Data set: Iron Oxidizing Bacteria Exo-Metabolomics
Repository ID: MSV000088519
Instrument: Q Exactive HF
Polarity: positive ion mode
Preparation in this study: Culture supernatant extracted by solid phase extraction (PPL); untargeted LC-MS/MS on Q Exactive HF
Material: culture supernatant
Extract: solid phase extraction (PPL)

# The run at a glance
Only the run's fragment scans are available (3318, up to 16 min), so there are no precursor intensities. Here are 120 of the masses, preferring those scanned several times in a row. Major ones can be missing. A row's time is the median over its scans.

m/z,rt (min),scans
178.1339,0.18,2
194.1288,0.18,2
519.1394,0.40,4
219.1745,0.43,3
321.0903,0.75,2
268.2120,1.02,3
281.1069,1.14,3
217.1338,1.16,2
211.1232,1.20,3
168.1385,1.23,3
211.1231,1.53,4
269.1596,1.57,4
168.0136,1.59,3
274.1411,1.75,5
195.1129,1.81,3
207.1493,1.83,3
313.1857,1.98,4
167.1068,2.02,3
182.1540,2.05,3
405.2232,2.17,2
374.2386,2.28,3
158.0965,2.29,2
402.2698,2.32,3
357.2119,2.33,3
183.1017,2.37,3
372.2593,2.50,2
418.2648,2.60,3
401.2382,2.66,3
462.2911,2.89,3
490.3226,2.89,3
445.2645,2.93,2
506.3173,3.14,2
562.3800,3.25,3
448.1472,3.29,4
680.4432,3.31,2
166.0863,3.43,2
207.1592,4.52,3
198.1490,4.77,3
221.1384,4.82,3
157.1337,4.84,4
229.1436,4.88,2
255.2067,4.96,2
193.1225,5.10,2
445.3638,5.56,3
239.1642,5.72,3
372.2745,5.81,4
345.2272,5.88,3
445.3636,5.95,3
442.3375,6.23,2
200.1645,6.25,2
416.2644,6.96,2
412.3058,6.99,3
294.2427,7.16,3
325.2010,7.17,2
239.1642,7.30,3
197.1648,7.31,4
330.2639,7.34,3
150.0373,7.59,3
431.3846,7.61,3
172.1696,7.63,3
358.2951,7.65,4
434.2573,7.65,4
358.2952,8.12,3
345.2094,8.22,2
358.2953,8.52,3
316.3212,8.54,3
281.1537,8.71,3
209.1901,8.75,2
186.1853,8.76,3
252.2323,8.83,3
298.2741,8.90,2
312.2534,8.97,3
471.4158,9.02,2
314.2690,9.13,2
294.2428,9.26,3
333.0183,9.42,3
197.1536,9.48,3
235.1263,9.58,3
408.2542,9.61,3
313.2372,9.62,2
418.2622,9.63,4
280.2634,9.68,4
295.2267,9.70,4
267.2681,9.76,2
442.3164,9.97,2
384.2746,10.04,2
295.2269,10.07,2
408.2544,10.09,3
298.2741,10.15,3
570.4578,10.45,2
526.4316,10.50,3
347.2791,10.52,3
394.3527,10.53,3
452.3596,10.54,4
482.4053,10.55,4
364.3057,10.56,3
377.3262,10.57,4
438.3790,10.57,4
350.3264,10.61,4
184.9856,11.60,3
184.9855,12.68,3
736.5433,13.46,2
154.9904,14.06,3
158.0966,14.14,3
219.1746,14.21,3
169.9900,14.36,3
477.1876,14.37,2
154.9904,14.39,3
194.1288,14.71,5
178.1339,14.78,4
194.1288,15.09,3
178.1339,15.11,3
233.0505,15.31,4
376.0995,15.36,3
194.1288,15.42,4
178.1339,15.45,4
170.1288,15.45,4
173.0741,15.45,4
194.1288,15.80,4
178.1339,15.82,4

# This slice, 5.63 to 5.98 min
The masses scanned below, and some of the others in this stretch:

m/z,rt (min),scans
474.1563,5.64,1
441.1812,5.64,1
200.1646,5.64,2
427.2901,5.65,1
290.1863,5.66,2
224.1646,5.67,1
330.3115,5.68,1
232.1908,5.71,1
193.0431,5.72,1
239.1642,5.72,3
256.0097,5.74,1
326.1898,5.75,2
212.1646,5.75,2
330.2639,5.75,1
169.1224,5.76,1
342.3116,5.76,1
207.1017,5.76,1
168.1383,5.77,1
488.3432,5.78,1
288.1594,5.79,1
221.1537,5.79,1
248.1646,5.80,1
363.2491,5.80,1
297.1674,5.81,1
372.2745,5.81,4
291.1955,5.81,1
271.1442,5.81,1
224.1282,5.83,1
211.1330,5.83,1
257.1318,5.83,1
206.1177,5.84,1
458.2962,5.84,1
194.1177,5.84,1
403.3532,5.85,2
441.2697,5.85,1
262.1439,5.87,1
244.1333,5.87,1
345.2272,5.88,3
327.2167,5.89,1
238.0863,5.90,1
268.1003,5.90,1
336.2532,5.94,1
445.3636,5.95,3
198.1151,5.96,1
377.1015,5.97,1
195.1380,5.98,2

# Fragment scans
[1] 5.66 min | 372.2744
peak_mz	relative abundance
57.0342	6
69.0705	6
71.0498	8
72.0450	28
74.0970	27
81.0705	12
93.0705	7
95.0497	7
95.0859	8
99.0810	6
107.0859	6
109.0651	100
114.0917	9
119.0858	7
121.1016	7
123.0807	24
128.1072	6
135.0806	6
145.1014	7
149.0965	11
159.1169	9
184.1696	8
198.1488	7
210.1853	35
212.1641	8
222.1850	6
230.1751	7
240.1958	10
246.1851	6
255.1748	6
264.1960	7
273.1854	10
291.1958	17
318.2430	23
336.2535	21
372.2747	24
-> Composition C20H38NO5+; not identified further.
Peak formulas, by exact mass:
372.2747 = C20H38NO5+ precursor
336.2535 = C20H34NO3+ loss of 2 H2O
318.2430 = C20H32NO2+ loss of 3 H2O
291.1958 = C18H27O3+
273.1854 = C18H25O2+
255.1748 = C18H23O+
240.1958 = C14H26NO2+ loss of C6H12O3
230.1751 = C12H24NO3+ loss of C8H14O2
222.1850 = C14H24NO+ loss of C6H14O4
210.1853 = C13H24NO+ loss of C7H14O4
198.1488 = C11H20NO2+ loss of C9H18O3
184.1696 = C11H22NO+ loss of C9H16O4
159.1169 = C12H15+
149.0965 = C10H13O+
145.1014 = C11H13+
135.0806 = C9H11O+
128.1072 = C7H14NO+
123.0807 = C8H11O+
121.1016 = C9H13+
119.0858 = C9H11+
114.0917 = C6H12NO+
109.0651 = C7H9O+
107.0859 = C8H11+
99.0810 = C6H11O+
95.0859 = C7H11+
95.0497 = C6H7O+
93.0705 = C7H9+
81.0705 = C6H9+
74.0970 = C4H12N+
72.0450 = C3H6NO+
71.0498 = C4H7O+
69.0705 = C5H9+
57.0342 = C3H5O+

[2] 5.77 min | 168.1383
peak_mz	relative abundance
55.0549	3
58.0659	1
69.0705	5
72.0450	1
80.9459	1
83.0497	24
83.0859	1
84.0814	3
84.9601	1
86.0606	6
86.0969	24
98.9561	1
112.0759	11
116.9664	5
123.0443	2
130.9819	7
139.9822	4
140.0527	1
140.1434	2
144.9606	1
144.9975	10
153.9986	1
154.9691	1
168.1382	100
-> Ion C10H18NO+, likely [M+H]+ of C10H17NO; structure open.
Peak formulas, by exact mass:
168.1382 = C10H18NO+ precursor
140.1434 = C9H18N+ loss of CO
112.0759 = C6H10NO+ loss of C4H8
86.0969 = C5H12N+ loss of C5H6O
86.0606 = C4H8NO+ loss of C6H10
84.0814 = C5H10N+ loss of C5H8O
83.0859 = C6H11+ loss of C4H7NO
83.0497 = C5H7O+ loss of C5H11N
69.0705 = C5H9+ loss of C5H9NO
58.0659 = C3H8N+ loss of C7H10O
55.0549 = C4H7+ loss of C6H11NO

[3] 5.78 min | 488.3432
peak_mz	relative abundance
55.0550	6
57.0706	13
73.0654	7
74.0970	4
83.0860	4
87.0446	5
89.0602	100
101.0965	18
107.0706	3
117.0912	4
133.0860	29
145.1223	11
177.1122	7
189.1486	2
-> [M+NH4]+ of C22H46O10; best candidate, uncertain: CCCCOCCOCCOCCOCCOCCOCCOCCOCCOCCO. Class: Organooxygen compounds.
Peak formulas, by exact mass:
177.1122 = C8H17O4+
145.1223 = C8H17O2+
133.0860 = C6H13O3+
101.0965 = C6H13O+
89.0602 = C4H9O2+
87.0446 = C4H7O2+
73.0654 = C4H9O+
57.0706 = C4H9+
55.0550 = C4H7+
Structure candidates for C22H46O10 [M+NH4]+, most likely first:
0.64 CCCCOCCOCCOCCOCCOCCOCCOCCOCCOCCO
0.36 not listed

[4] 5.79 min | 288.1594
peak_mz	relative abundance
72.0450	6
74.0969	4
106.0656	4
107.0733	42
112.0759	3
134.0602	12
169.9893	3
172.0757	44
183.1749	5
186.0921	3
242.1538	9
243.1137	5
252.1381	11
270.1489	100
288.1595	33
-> Ion C17H22NO3+, likely [M+H]+ of C17H21NO3; structure open.
Peak formulas, by exact mass:
288.1595 = C17H22NO3+ precursor
270.1489 = C17H20NO2+ loss of H2O
242.1538 = C16H20NO+ loss of CH2O2
172.0757 = C11H10NO+ loss of C6H12O2
134.0602 = C8H8NO+ loss of C9H14O2
107.0733 = C7H9N+•
106.0656 = C7H8N+ loss of C10H14O3
72.0450 = C3H6NO+

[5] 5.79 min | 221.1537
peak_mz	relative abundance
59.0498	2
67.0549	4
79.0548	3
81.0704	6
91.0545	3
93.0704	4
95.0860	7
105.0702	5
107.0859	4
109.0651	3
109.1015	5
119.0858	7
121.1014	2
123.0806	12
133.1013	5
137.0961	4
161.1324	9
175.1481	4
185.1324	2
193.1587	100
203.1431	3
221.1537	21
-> Composition C14H21O2+; not identified further.
Peak formulas, by exact mass:
221.1537 = C14H21O2+ precursor
193.1587 = C13H21O+ loss of CO
161.1324 = C12H17+ loss of C2H4O2
133.1013 = C10H13+ loss of C4H8O2
123.0806 = C8H11O+ loss of C6H10O
119.0858 = C9H11+ loss of C5H10O2
109.1015 = C8H13+ loss of C6H8O2
107.0859 = C8H11+ loss of C6H10O2
105.0702 = C8H9+ loss of C6H12O2
95.0860 = C7H11+ loss of C7H10O2
93.0704 = C7H9+ loss of C7H12O2
81.0704 = C6H9+ loss of C8H12O2

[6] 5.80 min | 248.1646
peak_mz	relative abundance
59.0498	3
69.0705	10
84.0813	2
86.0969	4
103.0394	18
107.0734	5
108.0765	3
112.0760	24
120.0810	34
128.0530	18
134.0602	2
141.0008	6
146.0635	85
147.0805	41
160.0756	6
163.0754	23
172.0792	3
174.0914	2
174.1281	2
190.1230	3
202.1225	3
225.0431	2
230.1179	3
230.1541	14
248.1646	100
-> Ion C15H22NO2+, likely [M+H]+ of C15H21NO2; structure open.
Peak formulas, by exact mass:
248.1646 = C15H22NO2+ precursor
230.1541 = C15H20NO+ loss of H2O
163.0754 = C10H11O2+ loss of C5H11N
160.0756 = C10H10NO+ loss of C5H12O
147.0805 = C10H11O+ loss of C5H11NO
120.0810 = C8H10N+ loss of C7H12O2
112.0760 = C6H10NO+ loss of C9H12O
86.0969 = C5H12N+ loss of C10H10O2
69.0705 = C5H9+ loss of C10H13NO2

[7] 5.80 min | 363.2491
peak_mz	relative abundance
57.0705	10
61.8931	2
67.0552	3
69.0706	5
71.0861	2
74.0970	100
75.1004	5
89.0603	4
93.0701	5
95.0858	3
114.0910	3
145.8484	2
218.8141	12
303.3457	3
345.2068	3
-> Ion formula probably C17H35N2O6+.
Peak formulas, by exact mass:
93.0701 = C7H9+
89.0603 = C4H9O2+
74.0970 = C4H12N+
69.0706 = C5H9+
57.0705 = C4H9+

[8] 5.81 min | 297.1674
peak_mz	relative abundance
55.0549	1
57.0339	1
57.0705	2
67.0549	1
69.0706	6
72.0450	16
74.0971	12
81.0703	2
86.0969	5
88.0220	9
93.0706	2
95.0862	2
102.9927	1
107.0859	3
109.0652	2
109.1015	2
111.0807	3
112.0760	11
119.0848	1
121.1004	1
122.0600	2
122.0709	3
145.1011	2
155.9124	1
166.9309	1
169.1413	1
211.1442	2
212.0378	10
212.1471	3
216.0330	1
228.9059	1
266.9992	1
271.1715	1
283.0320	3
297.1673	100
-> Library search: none. Formula: undetermined. Fragments with one fitting formula: 122.0600 C7H8NO+, 112.0760 C6H10NO+, 111.0807 C7H11O+, 109.1015 C8H13+, 107.0859 C8H11+, 95.0862 C7H11+, 93.0706 C7H9+, 86.0969 C5H12N+, 81.0703 C6H9+, 74.0971 C4H12N+, 72.0450 C3H6NO+, 57.0705 C4H9+, 57.0339 C3H5O+. Possible markers: 86.0969 (leucine or isoleucine immonium).

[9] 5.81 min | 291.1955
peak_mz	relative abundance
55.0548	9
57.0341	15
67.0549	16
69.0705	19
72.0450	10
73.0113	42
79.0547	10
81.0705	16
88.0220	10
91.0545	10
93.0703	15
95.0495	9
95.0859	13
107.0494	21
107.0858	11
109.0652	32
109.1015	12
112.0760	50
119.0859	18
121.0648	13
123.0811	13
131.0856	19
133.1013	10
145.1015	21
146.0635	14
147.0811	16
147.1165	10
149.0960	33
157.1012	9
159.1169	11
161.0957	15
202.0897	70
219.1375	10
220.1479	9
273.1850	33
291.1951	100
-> Composition C18H27O3+; not identified further.
Peak formulas, by exact mass:
291.1951 = C18H27O3+ precursor
273.1850 = C18H25O2+ loss of H2O
161.0957 = C11H13O+ loss of C7H14O2
159.1169 = C12H15+ loss of C6H12O3
157.1012 = C12H13+ loss of C6H14O3
149.0960 = C10H13O+ loss of C8H14O2
147.1165 = C11H15+ loss of C7H12O3
147.0811 = C10H11O+ loss of C8H16O2
145.1015 = C11H13+ loss of C7H14O3
133.1013 = C10H13+ loss of C8H14O3
131.0856 = C10H11+ loss of C8H16O3
123.0811 = C8H11O+ loss of C10H16O2
121.0648 = C8H9O+ loss of C10H18O2
119.0859 = C9H11+ loss of C9H16O3
109.1015 = C8H13+ loss of C10H14O3
109.0652 = C7H9O+ loss of C11H18O2
107.0858 = C8H11+ loss of C10H16O3
107.0494 = C7H7O+ loss of C11H20O2
95.0859 = C7H11+ loss of C11H16O3
95.0495 = C6H7O+ loss of C12H20O2
93.0703 = C7H9+ loss of C11H18O3
91.0545 = C7H7+
81.0705 = C6H9+
79.0547 = C6H7+
69.0705 = C5H9+
67.0549 = C5H7+
57.0341 = C3H5O+
55.0548 = C4H7+

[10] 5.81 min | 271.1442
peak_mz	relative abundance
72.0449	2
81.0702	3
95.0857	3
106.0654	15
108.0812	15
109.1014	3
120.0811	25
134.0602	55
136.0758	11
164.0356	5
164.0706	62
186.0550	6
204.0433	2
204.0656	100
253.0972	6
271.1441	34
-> Ion formula probably C16H19N2O2+.
Peak formulas, by exact mass:
271.1441 = C16H19N2O2+ precursor
186.0550 = C11H8NO2+ loss of C5H11N
164.0706 = C9H10NO2+ loss of C7H9N
136.0758 = C8H10NO+ loss of C8H9NO
134.0602 = C8H8NO+ loss of C8H11NO
120.0811 = C8H10N+ loss of C8H9NO2
108.0812 = C7H10N+ loss of C9H9NO2
106.0654 = C7H8N+ loss of C9H11NO2

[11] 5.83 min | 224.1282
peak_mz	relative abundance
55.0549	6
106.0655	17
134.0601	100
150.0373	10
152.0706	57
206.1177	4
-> Composition C12H18NO3+; not identified further. Class: Benzene and substituted derivatives.
Peak formulas, by exact mass:
206.1177 = C12H16NO2+ loss of H2O
152.0706 = C8H10NO2+ loss of C4H8O
134.0601 = C8H8NO+ loss of C4H10O2
106.0655 = C7H8N+ loss of C5H10O3
55.0549 = C4H7+ loss of C8H11NO3

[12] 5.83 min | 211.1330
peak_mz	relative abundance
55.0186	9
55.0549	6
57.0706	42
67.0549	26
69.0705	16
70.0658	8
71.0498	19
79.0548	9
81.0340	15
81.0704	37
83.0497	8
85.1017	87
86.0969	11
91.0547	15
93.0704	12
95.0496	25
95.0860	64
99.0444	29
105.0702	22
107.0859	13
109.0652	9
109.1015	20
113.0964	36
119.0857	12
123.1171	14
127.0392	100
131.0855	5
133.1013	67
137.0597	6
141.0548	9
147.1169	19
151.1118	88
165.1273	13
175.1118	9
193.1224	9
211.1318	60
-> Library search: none. Formula: undetermined. Precursor loses CH2O2 to 165.1273, C2H4O2 to 151.1118, CH2O2 + H2O to 147.1169. Fragments with one fitting formula: 151.1118 C10H15O+, 147.1169 C11H15+, 141.0548 C7H9O3+, 133.1013 C10H13+, 127.0392 C6H7O3+, 123.1171 C9H15+, 119.0857 C9H11+, 113.0964 C7H13O+, 109.1015 C8H13+, 109.0652 C7H9O+, 107.0859 C8H11+, 105.0702 C8H9+, 99.0444 C5H7O2+, 95.0860 C7H11+, 95.0496 C6H7O+, 93.0704 C7H9+, 91.0547 C7H7+, 86.0969 C5H12N+, 85.1017 C6H13+, 83.0497 C5H7O+, 81.0704 C6H9+, 81.0340 C5H5O+, 79.0548 C6H7+, 71.0498 C4H7O+, 69.0705 C5H9+, 67.0549 C5H7+, 57.0706 C4H9+.

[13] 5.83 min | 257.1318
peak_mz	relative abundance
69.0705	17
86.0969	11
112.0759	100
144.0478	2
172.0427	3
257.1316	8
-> [M+H]+ of C12H20N2O2S; best candidate, uncertain: S-(piperidine-1-carbonyl) piperidine-1-carbothioate, O=C(SC(=O)N1CCCCC1)N1CCCCC1.
Peak formulas, by exact mass:
257.1316 = C12H21N2O2S+ precursor
112.0759 = C6H10NO+ loss of C6H11NOS
86.0969 = C5H12N+ loss of C7H9NO2S
69.0705 = C5H9+ loss of C7H12N2O2S
Structure candidates for C12H20N2O2S [M+H]+, most likely first:
0.55 S-(piperidine-1-carbonyl) piperidine-1-carbothioate, O=C(SC(=O)N1CCCCC1)N1CCCCC1
0.45 not listed

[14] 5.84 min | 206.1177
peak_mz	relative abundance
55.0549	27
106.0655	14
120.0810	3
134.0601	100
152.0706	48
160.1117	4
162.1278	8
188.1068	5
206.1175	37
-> Ion C12H16NO2+, likely [M+H]+ of C12H15NO2; structure open.
Peak formulas, by exact mass:
206.1175 = C12H16NO2+ precursor
188.1068 = C12H14NO+ loss of H2O
162.1278 = C11H16N+ loss of CO2
160.1117 = C11H14N+ loss of CH2O2
152.0706 = C8H10NO2+ loss of C4H6
134.0601 = C8H8NO+ loss of C4H8O
106.0655 = C7H8N+ loss of C5H8O2
55.0549 = C4H7+ loss of C8H9NO2

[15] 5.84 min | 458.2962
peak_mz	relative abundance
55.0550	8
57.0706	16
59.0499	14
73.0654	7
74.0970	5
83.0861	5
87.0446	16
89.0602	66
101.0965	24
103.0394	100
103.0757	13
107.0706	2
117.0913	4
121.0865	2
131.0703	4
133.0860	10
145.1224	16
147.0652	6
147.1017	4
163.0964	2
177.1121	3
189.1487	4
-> [M+NH4]+ of C20H40O10; best candidate, uncertain: CCCCOCCOCCOCCOCCOCCOCCOCCOCC(=O)O. Class: Carboxylic acids and derivatives.
Peak formulas, by exact mass:
189.1487 = C10H21O3+
147.1017 = C7H15O3+
147.0652 = C6H11O4+
145.1224 = C8H17O2+
133.0860 = C6H13O3+
131.0703 = C6H11O3+
117.0913 = C6H13O2+
103.0757 = C5H11O2+
103.0394 = C4H7O3+
101.0965 = C6H13O+
89.0602 = C4H9O2+
87.0446 = C4H7O2+
83.0861 = C6H11+
73.0654 = C4H9O+
59.0499 = C3H7O+
57.0706 = C4H9+
55.0550 = C4H7+
Structure candidates for C20H40O10 [M+NH4]+, most likely first:
0.68 CCCCOCCOCCOCCOCCOCCOCCOCCOCC(=O)O
0.32 not listed

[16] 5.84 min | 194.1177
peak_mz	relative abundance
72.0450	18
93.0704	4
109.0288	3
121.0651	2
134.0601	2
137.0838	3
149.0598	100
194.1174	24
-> Ion C11H16NO2+, likely [M+H]+ of C11H15NO2; structure open.
Peak formulas, by exact mass:
194.1174 = C11H16NO2+ precursor
149.0598 = C9H9O2+ loss of C2H7N
72.0450 = C3H6NO+ loss of C8H10O

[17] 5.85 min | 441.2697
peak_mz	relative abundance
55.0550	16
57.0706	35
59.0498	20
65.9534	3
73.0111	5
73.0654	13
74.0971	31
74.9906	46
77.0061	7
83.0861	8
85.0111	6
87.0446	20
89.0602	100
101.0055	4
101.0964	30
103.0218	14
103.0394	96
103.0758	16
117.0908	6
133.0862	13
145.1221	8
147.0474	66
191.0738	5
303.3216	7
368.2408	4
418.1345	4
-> Appears at about the same time as scan 15, and together they fit one molecule, C20H40O10, as [M+NH4]+ there and [M+H]+ here. [M+H]+ of C20H40O10, probably CCCCOCCOCCOCCOCCOCCOCCOCCOCC(=O)O. Class: Carboxylic acids and derivatives.
Peak formulas, by exact mass:
145.1221 = C8H17O2+
133.0862 = C6H13O3+
117.0908 = C6H13O2+
103.0758 = C5H11O2+
103.0394 = C4H7O3+
101.0964 = C6H13O+
89.0602 = C4H9O2+
87.0446 = C4H7O2+
83.0861 = C6H11+
73.0654 = C4H9O+
59.0498 = C3H7O+
57.0706 = C4H9+
55.0550 = C4H7+
Structure candidates for C20H40O10 [M+H]+, most likely first:
0.71 CCCCOCCOCCOCCOCCOCCOCCOCCOCC(=O)O
0.29 not listed

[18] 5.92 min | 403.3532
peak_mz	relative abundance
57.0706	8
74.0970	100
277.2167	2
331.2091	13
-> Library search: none. Formula candidates: C22H47N2O4+, score 0.58. Under C22H47N2O4+: assigned product ions: 74.0970 C4H12N+, 57.0706 C4H9+.

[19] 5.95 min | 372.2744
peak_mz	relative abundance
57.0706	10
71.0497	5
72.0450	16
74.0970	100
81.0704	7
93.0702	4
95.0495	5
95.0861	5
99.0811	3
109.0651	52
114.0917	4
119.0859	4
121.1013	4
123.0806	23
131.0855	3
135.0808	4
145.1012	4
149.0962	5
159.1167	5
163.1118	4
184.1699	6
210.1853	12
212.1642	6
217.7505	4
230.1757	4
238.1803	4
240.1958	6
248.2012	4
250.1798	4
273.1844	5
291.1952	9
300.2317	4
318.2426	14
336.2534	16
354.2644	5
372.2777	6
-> Ion C20H38NO5+, likely [M+H]+ of C20H37NO5; structure open.
Peak formulas, by exact mass:
372.2777 = C20H38NO5+ precursor
354.2644 = C20H36NO4+ loss of H2O
336.2534 = C20H34NO3+ loss of 2 H2O
240.1958 = C14H26NO2+ loss of C6H12O3
238.1803 = C14H24NO2+ loss of C6H14O3
212.1642 = C12H22NO2+ loss of C8H16O3
210.1853 = C13H24NO+ loss of C7H14O4
184.1699 = C11H22NO+ loss of C9H16O4
159.1167 = C12H15+
149.0962 = C10H13O+
145.1012 = C11H13+
123.0806 = C8H11O+
121.1013 = C9H13+
119.0859 = C9H11+
114.0917 = C6H12NO+
109.0651 = C7H9O+
95.0861 = C7H11+
95.0495 = C6H7O+
81.0704 = C6H9+
74.0970 = C4H12N+
72.0450 = C3H6NO+
71.0497 = C4H7O+
57.0706 = C4H9+

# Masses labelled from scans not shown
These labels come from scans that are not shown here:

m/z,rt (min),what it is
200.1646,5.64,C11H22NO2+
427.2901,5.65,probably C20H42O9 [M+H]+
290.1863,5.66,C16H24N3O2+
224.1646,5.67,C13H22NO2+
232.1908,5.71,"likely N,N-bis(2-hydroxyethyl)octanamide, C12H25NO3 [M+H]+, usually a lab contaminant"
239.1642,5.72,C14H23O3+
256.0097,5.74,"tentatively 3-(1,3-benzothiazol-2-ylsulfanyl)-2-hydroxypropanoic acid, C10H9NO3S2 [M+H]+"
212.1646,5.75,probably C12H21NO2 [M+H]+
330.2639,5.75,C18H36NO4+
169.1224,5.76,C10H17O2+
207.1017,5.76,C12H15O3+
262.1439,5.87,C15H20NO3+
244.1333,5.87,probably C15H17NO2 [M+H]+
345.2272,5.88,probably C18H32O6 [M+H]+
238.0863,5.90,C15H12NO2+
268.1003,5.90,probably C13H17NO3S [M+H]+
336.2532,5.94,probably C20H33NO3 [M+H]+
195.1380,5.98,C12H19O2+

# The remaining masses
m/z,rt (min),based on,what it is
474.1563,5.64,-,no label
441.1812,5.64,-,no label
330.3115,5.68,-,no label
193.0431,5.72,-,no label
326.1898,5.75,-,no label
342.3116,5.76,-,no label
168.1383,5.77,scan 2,probably C10H17NO [M+H]+
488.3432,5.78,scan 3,"tentatively CCCCOCCOCCOCCOCCOCCOCCOCCOCCOCCO, C22H46O10 [M+NH4]+, usually a lab contaminant"
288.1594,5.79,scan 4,probably C17H21NO3 [M+H]+
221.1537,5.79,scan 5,C14H21O2+
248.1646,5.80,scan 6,probably C15H21NO2 [M+H]+
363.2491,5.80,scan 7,tentatively C17H35N2O6+
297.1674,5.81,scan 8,no label
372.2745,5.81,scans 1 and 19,probably C20H37NO5 [M+H]+
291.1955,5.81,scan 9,C18H27O3+
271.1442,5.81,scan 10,tentatively C16H19N2O2+
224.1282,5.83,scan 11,C12H18NO3+
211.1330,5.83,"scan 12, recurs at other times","no label (perhaps background, or a peak's tail)"
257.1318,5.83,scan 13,"tentatively S-(piperidine-1-carbonyl) piperidine-1-carbothioate, C12H20N2O2S [M+H]+"
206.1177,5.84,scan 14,probably C12H15NO2 [M+H]+
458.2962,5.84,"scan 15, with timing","probably [M+NH4]+ of the molecule that gives 441.2697 (likely CCCCOCCOCCOCCOCCOCCOCCOCCOCC(=O)O), usually a lab contaminant"
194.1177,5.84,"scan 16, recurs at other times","probably C11H15NO2 [M+H]+ (perhaps background, or a peak's tail)"
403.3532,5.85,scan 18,no label
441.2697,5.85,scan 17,"likely CCCCOCCOCCOCCOCCOCCOCCOCCOCC(=O)O, C20H40O10 [M+H]+, usually a lab contaminant"
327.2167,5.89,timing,probably [M+H-H2O]+ of the molecule that gives 345.2272 (C18H32O6)
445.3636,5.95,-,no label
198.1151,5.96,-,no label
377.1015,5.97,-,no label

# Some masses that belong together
- At 5.85 min, 2 masses probably come from one molecule, likely CCCCOCCOCCOCCOCCOCCOCCOCCOCC(=O)O (C20H40O10), usually a lab contaminant: 441.2697 [M+H]+ and 458.2962 [M+NH4]+.
- At 5.88 min, 2 masses probably come from one molecule, C18H32O6: 345.2272 [M+H]+ and 327.2167 [M+H-H2O]+.